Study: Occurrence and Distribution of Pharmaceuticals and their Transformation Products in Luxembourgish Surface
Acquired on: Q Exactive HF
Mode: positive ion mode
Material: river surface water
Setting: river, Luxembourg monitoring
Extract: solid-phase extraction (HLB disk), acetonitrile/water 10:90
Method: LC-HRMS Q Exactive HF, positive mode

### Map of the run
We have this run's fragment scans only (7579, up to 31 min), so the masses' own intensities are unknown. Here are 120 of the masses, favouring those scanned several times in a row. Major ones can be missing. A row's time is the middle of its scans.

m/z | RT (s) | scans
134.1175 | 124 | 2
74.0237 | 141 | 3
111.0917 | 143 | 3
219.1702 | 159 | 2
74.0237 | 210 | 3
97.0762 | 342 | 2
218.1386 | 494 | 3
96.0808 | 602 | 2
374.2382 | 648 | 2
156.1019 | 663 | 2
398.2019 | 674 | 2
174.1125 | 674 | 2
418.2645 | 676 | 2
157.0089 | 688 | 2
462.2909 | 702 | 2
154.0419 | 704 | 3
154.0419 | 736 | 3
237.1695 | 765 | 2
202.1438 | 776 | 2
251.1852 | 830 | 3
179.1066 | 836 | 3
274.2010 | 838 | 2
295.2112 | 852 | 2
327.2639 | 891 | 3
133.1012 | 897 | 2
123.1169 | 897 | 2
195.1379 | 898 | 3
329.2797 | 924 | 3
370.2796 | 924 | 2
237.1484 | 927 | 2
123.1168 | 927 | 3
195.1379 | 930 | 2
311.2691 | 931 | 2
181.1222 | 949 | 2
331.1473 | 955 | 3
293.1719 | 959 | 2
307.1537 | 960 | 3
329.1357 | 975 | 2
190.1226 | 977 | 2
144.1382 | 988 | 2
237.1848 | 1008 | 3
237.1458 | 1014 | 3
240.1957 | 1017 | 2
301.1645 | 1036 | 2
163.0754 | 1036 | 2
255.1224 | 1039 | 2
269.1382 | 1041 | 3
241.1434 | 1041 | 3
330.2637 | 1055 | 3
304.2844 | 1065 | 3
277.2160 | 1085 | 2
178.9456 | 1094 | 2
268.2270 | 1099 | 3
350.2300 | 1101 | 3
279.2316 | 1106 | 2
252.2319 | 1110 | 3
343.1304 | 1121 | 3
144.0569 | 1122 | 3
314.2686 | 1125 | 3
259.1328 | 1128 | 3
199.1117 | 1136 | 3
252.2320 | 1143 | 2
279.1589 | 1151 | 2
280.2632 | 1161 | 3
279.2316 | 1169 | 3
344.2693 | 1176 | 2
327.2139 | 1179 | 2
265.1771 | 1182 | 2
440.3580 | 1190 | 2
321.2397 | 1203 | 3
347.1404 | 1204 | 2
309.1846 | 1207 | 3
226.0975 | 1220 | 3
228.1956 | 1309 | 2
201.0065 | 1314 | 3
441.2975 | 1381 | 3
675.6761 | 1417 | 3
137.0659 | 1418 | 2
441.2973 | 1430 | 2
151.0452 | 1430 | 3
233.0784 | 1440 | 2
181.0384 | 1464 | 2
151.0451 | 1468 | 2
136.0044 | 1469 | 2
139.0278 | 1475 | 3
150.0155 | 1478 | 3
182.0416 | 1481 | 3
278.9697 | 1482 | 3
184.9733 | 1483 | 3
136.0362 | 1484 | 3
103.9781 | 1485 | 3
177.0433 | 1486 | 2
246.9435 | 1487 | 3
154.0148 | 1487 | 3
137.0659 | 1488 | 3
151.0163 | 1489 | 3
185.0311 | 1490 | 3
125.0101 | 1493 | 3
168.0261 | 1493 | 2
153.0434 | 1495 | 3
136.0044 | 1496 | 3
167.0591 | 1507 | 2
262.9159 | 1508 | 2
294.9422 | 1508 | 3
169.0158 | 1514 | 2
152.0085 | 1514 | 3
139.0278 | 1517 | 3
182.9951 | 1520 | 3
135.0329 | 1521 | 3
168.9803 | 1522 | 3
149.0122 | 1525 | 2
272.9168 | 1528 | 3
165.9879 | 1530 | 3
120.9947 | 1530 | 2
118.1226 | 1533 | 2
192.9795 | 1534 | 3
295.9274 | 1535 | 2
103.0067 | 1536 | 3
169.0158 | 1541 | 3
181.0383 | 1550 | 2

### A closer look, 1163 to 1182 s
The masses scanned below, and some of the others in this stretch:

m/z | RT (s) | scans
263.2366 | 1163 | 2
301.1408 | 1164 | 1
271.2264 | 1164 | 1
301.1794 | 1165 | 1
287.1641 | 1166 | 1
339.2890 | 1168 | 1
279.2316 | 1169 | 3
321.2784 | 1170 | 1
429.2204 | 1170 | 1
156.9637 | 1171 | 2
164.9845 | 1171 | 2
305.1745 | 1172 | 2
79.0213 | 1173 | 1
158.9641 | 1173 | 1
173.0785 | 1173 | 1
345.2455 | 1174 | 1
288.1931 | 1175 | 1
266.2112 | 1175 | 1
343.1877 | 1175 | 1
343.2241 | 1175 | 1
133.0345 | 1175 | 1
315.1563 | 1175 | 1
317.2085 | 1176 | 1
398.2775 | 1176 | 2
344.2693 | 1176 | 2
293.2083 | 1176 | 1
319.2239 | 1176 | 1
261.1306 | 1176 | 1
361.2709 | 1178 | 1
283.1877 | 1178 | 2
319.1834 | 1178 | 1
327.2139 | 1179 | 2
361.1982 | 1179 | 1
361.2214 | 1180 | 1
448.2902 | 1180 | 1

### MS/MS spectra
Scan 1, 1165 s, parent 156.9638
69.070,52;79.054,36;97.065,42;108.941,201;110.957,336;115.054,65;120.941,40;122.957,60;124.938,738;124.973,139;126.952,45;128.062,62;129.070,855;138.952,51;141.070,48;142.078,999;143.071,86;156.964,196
Reads as inorganic or metal-containing ion.

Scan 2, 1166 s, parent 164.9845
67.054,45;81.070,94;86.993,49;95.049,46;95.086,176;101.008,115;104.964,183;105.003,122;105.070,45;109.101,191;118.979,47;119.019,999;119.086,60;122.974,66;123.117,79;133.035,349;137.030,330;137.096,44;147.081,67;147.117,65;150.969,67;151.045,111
Neutral losses: C2H4O2 to 104.964.

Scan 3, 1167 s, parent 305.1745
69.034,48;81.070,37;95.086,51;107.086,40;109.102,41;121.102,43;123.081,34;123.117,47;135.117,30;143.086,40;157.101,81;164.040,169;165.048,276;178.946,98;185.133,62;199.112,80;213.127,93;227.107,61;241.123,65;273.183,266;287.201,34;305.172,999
Ion formula C18H25O4+; adduct and structure open. A better scan would help confirm this.
Candidates for C18H24O4 [M+H]+, with the chance of each:
  Miliusol, CC(C)=CCCC(C)=CC1OC(=O)CC12CC(O)C=CC2=O, p=28%
  C=C1CCC(C2CC(=O)OC2=O)C(=O)CCC2C1CC2(C)C, p=3%
  something else, p=69%
Assigned peaks:
  m/z 305.172 C18H25O4+ (precursor)
  m/z 241.123 C16H17O2+
  m/z 227.107 C15H15O2+
  m/z 213.127 C15H17O+ (loss of C3H8O3)
  m/z 199.112 C14H15O+
  m/z 185.133 C14H17+
  m/z 157.101 C12H13+
  m/z 143.086 C11H11+
  m/z 135.117 C10H15+
  m/z 123.117 C9H15+
  m/z 123.081 C8H11O+
  m/z 121.102 C9H13+
  m/z 109.102 C8H13+
  m/z 107.086 C8H11+
  m/z 95.086 C7H11+
  m/z 81.070 C6H9+
  m/z 69.034 C4H5O+

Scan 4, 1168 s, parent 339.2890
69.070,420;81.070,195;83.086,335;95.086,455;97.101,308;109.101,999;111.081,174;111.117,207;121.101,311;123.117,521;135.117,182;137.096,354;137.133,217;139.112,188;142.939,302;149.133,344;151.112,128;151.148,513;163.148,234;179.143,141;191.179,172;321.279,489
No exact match. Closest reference: MG 16:1 ([M+H-H2O]+ 311.2581), shifted by +28.0313 (+C2H4). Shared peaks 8, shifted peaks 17. That gives C21H39O3+. The link is tentative.
Assigned peaks:
  m/z 191.179 C14H23+
  m/z 163.148 C12H19+
  m/z 151.148 C11H19+
  m/z 149.133 C11H17+
  m/z 139.112 C9H15O+
  m/z 137.133 C10H17+
  m/z 135.117 C10H15+
  m/z 123.117 C9H15+
  m/z 121.101 C9H13+
  m/z 111.117 C8H15+
  m/z 111.081 C7H11O+
  m/z 109.101 C8H13+
  m/z 97.101 C7H13+
  m/z 95.086 C7H11+
  m/z 83.086 C6H11+
  m/z 81.070 C6H9+
  m/z 69.070 C5H9+

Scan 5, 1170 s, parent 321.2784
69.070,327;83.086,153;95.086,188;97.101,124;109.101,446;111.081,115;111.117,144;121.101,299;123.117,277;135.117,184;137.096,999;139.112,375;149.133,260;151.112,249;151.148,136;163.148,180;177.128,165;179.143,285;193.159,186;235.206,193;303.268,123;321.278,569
Ion formula C21H37O2+; adduct and structure open.
Assigned peaks:
  m/z 321.278 C21H37O2+ (precursor)
  m/z 303.268 C21H35O+ (loss of H2O)
  m/z 235.206 C16H27O+ (loss of C5H10O)
  m/z 193.159 C13H21O+
  m/z 179.143 C12H19O+
  m/z 177.128 C12H17O+
  m/z 163.148 C12H19+
  m/z 151.148 C11H19+
  m/z 151.112 C10H15O+
  m/z 149.133 C11H17+
  m/z 139.112 C9H15O+
  m/z 137.096 C9H13O+
  m/z 135.117 C10H15+
  m/z 123.117 C9H15+
  m/z 121.101 C9H13+
  m/z 111.117 C8H15+
  m/z 111.081 C7H11O+
  m/z 109.101 C8H13+
  m/z 97.101 C7H13+
  m/z 95.086 C7H11+
  m/z 83.086 C6H11+
  m/z 69.070 C5H9+

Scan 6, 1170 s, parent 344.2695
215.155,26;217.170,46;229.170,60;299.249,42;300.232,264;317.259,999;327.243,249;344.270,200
Ion formula C21H34N3O+; adduct and structure open.
Assigned peaks:
  m/z 344.270 C21H34N3O+ (precursor)
  m/z 327.243 C21H31N2O+ (loss of NH3)
  m/z 317.259 C20H33N2O+ (loss of HCN)
  m/z 300.232 C20H30NO+ (loss of CH4N2)
  m/z 299.249 C20H31N2+ (loss of CH3NO)
  m/z 229.170 C15H21N2+
  m/z 217.170 C14H21N2+

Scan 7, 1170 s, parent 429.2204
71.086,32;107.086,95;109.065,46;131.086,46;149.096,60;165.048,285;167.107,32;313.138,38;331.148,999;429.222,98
Tentative formulas, best first: C24H33N2O3S+, score 0.80. The first would be C24H32N2O3S as [M+H]+. If C24H33N2O3S+: peaks explained: 331.148 C18H23N2O2S+, 165.048 C8H9N2S+, 149.096 C10H13O+, 131.086 C10H11+, 109.065 C7H9O+, 107.086 C8H11+.

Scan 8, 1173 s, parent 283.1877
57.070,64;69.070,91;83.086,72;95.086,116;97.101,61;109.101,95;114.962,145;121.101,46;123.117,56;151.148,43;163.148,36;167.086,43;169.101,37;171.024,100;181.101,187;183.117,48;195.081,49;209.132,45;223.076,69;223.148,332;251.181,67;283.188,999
Fragments with one fitting formula: 97.101 C7H13+, 83.086 C6H11+, 69.070 C5H9+, 57.070 C4H9+.

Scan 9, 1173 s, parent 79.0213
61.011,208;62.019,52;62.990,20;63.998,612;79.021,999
Best structure, with high confidence: Dimethyl sulfoxide, C[S+](C)[O-] (C2H6OS, [M+H]+).
Candidates for C2H6OS [M+H]+, with the chance of each:
  Dimethyl sulfoxide, C[S+](C)[O-], p=90%
  something else, p=10%
Assigned peaks:
  m/z 79.021 C2H7OS+ (precursor)
  m/z 61.011 C2H5S+ (loss of H2O)

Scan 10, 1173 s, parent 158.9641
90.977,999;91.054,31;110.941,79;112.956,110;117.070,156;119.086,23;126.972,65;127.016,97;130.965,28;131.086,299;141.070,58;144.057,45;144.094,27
Reads as salt cluster ion.

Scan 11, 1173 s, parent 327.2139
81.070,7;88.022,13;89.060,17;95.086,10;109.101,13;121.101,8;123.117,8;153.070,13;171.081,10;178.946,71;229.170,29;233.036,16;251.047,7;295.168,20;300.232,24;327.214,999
Ion formula probably C16H32NaO5+. Another ion of the same compound would help confirm this.

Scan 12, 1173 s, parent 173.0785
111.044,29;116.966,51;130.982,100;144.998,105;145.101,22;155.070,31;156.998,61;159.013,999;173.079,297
Ion formula probably C6H14NaO4+. Another ion of the same compound would help confirm this. Some main peaks are unassigned, so the spectrum may be mixed.

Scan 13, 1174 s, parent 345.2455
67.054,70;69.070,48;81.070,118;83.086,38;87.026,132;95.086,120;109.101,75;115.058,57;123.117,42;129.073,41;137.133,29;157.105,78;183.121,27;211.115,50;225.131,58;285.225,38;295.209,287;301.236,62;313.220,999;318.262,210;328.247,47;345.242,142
Tentative formulas, best first: C19H37O3S+, score 0.17. Neutral losses: CH4O to 313.220. Fragments with one fitting formula: 109.101 C8H13+, 95.086 C7H11+, 81.070 C6H9+, 67.054 C5H7+.

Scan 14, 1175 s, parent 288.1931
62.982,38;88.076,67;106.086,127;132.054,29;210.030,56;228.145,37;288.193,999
Ion formula C16H27NNaO2+; adduct and structure open. Another ion of the same compound would help confirm this.
Assigned peaks:
  m/z 288.193 C16H27NNaO2+ (precursor)
  m/z 106.086 C4H12NO2+
  m/z 88.076 C4H10NO+

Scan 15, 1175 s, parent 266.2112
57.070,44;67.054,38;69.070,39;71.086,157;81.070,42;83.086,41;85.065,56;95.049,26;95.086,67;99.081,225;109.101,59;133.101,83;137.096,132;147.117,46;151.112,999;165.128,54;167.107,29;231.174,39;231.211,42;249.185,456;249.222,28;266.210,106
Ion formula C16H28NO2+; adduct and structure open.
Assigned peaks:
  m/z 266.210 C16H28NO2+ (precursor)
  m/z 249.185 C16H25O2+ (loss of NH3)
  m/z 165.128 C11H17O+
  m/z 151.112 C10H15O+
  m/z 147.117 C11H15+
  m/z 137.096 C9H13O+
  m/z 133.101 C10H13+
  m/z 109.101 C8H13+
  m/z 99.081 C6H11O+
  m/z 95.086 C7H11+
  m/z 85.065 C5H9O+
  m/z 83.086 C6H11+
  m/z 81.070 C6H9+
  m/z 71.086 C5H11+
  m/z 57.070 C4H9+

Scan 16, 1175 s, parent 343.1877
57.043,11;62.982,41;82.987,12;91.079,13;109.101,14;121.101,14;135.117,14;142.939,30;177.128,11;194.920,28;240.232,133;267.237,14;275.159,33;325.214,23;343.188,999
Ion formula probably C19H28NaO4+. Another ion of the same compound would help confirm this.

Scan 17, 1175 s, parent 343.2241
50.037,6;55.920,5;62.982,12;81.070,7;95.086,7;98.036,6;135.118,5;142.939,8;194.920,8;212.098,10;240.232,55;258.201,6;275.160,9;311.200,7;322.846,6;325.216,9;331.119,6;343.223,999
Ion formula probably C20H32NaO3+. A better scan would help confirm this.

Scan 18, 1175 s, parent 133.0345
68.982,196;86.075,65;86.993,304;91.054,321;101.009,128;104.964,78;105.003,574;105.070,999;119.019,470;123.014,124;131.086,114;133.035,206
Reads as magnesium adduct ion (MgC3H9O4+).

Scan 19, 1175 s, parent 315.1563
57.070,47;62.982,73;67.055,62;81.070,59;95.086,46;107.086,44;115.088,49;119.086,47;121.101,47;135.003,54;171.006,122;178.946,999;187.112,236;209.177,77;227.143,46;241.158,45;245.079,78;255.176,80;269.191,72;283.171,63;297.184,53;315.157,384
Ion formula probably C17H24NaO4+.

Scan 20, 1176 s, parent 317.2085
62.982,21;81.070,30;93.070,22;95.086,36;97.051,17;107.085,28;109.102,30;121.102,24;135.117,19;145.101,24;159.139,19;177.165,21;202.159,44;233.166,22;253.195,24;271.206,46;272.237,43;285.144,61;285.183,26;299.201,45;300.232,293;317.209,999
Ion formula probably C18H30NaO3+. A better scan would help confirm this.

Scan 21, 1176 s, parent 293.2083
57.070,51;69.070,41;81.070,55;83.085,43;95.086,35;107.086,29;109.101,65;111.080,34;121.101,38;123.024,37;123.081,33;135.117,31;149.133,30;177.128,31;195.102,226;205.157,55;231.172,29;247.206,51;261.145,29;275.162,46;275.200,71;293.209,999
Fragments with one fitting formula: 109.101 C8H13+, 95.086 C7H11+, 83.085 C6H11+, 81.070 C6H9+, 69.070 C5H9+, 57.070 C4H9+.

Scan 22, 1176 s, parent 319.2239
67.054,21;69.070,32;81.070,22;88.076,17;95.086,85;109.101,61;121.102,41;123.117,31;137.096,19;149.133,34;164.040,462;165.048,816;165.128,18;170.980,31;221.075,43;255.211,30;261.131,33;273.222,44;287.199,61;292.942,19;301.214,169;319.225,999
Ion formula probably C18H32NaO3+. A better scan would help confirm this.

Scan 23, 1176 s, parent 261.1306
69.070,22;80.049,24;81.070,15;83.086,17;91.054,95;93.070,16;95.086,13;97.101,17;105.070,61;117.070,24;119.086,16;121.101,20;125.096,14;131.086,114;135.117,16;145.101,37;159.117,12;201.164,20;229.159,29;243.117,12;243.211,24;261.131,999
Tentative formulas, best first: C16H21OS+, score 0.85. If C16H21OS+: assigned product ions: 229.159 C16H21O+, 201.164 C15H21+, 159.117 C12H15+, 145.101 C11H13+, 135.117 C10H15+, 131.086 C10H11+, 125.096 C8H13O+, 121.101 C9H13+, 119.086 C9H11+, 117.070 C9H9+, 105.070 C8H9+, 97.101 C7H13+, 95.086 C7H11+, 93.070 C7H9+, 91.054 C7H7+, 83.086 C6H11+, 81.070 C6H9+, 69.070 C5H9+.

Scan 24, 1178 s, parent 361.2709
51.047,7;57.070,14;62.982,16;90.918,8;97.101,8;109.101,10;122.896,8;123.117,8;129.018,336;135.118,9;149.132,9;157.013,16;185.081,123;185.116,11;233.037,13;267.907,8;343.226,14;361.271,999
Ion formula C21H38NaO3+; adduct and structure open. Another ion of the same compound would help confirm this.

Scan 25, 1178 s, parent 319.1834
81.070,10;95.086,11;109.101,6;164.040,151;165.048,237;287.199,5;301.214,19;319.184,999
Tentative formulas, best first: C18H27N2OS+, score 0.70. The first would be C18H26N2OS as [M+H]+. If C18H27N2OS+: assigned ions: 165.048 C8H9N2S+, 95.086 C7H11+, 81.070 C6H9+.

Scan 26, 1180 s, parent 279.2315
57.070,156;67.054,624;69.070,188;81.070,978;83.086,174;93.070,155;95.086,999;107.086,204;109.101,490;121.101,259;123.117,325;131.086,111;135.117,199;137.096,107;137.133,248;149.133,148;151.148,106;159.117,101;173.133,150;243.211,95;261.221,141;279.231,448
Ion formula C18H31O2+; adduct and structure open.
Assigned peaks:
  m/z 279.231 C18H31O2+ (precursor)
  m/z 261.221 C18H29O+ (loss of H2O)
  m/z 243.211 C18H27+ (loss of 2 H2O)
  m/z 151.148 C11H19+
  m/z 149.133 C11H17+
  m/z 137.133 C10H17+
  m/z 137.096 C9H13O+
  m/z 135.117 C10H15+
  m/z 131.086 C10H11+
  m/z 123.117 C9H15+
  m/z 121.101 C9H13+
  m/z 109.101 C8H13+
  m/z 107.086 C8H11+
  m/z 95.086 C7H11+
  m/z 93.070 C7H9+
  m/z 83.086 C6H11+
  m/z 81.070 C6H9+
  m/z 69.070 C5H9+
  m/z 67.054 C5H7+
  m/z 57.070 C4H9+

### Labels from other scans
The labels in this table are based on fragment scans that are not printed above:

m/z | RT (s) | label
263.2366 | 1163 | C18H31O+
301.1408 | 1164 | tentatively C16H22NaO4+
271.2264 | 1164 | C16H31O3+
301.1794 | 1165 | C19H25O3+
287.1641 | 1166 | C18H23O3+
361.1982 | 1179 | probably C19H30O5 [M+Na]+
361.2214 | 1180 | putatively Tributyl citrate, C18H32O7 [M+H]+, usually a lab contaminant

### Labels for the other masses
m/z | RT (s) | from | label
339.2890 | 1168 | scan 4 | C21H39O3+
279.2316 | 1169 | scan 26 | C18H31O2+
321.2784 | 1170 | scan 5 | C21H37O2+
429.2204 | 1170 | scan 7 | unknown
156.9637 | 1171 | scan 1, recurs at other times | probably an inorganic or metal-containing ion (perhaps background, or a peak's tail)
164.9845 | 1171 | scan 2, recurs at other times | unknown (perhaps background, or a peak's tail)
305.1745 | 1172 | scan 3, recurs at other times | probably C18H25O4+ (perhaps background, or a peak's tail)
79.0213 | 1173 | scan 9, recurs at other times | Dimethyl sulfoxide, C2H6OS [M+H]+, usually a lab contaminant (perhaps background, or a peak's tail)
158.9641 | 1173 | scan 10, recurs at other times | probably a salt cluster ion (perhaps background, or a peak's tail)
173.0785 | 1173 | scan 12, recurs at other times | tentatively C6H14NaO4+ (the spectrum may be mixed) (perhaps background, or a peak's tail)
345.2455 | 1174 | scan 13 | unknown
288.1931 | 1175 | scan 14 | probably C16H27NNaO2+
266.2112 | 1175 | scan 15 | C16H28NO2+
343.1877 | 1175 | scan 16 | tentatively C19H28NaO4+
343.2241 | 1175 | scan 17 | tentatively C20H32NaO3+
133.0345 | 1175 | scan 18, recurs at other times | probably a magnesium adduct ion (perhaps background, or a peak's tail)
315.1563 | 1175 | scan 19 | tentatively C17H24NaO4+
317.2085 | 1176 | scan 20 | tentatively C18H30NaO3+
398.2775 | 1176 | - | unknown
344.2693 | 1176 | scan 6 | C21H34N3O+
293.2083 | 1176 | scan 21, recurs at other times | unknown (perhaps background, or a peak's tail)
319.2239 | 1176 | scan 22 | tentatively C18H32NaO3+
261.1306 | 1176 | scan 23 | unknown
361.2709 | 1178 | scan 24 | probably C21H38NaO3+
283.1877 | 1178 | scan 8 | unknown
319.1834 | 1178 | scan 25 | unknown
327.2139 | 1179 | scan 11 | tentatively C16H32NaO5+
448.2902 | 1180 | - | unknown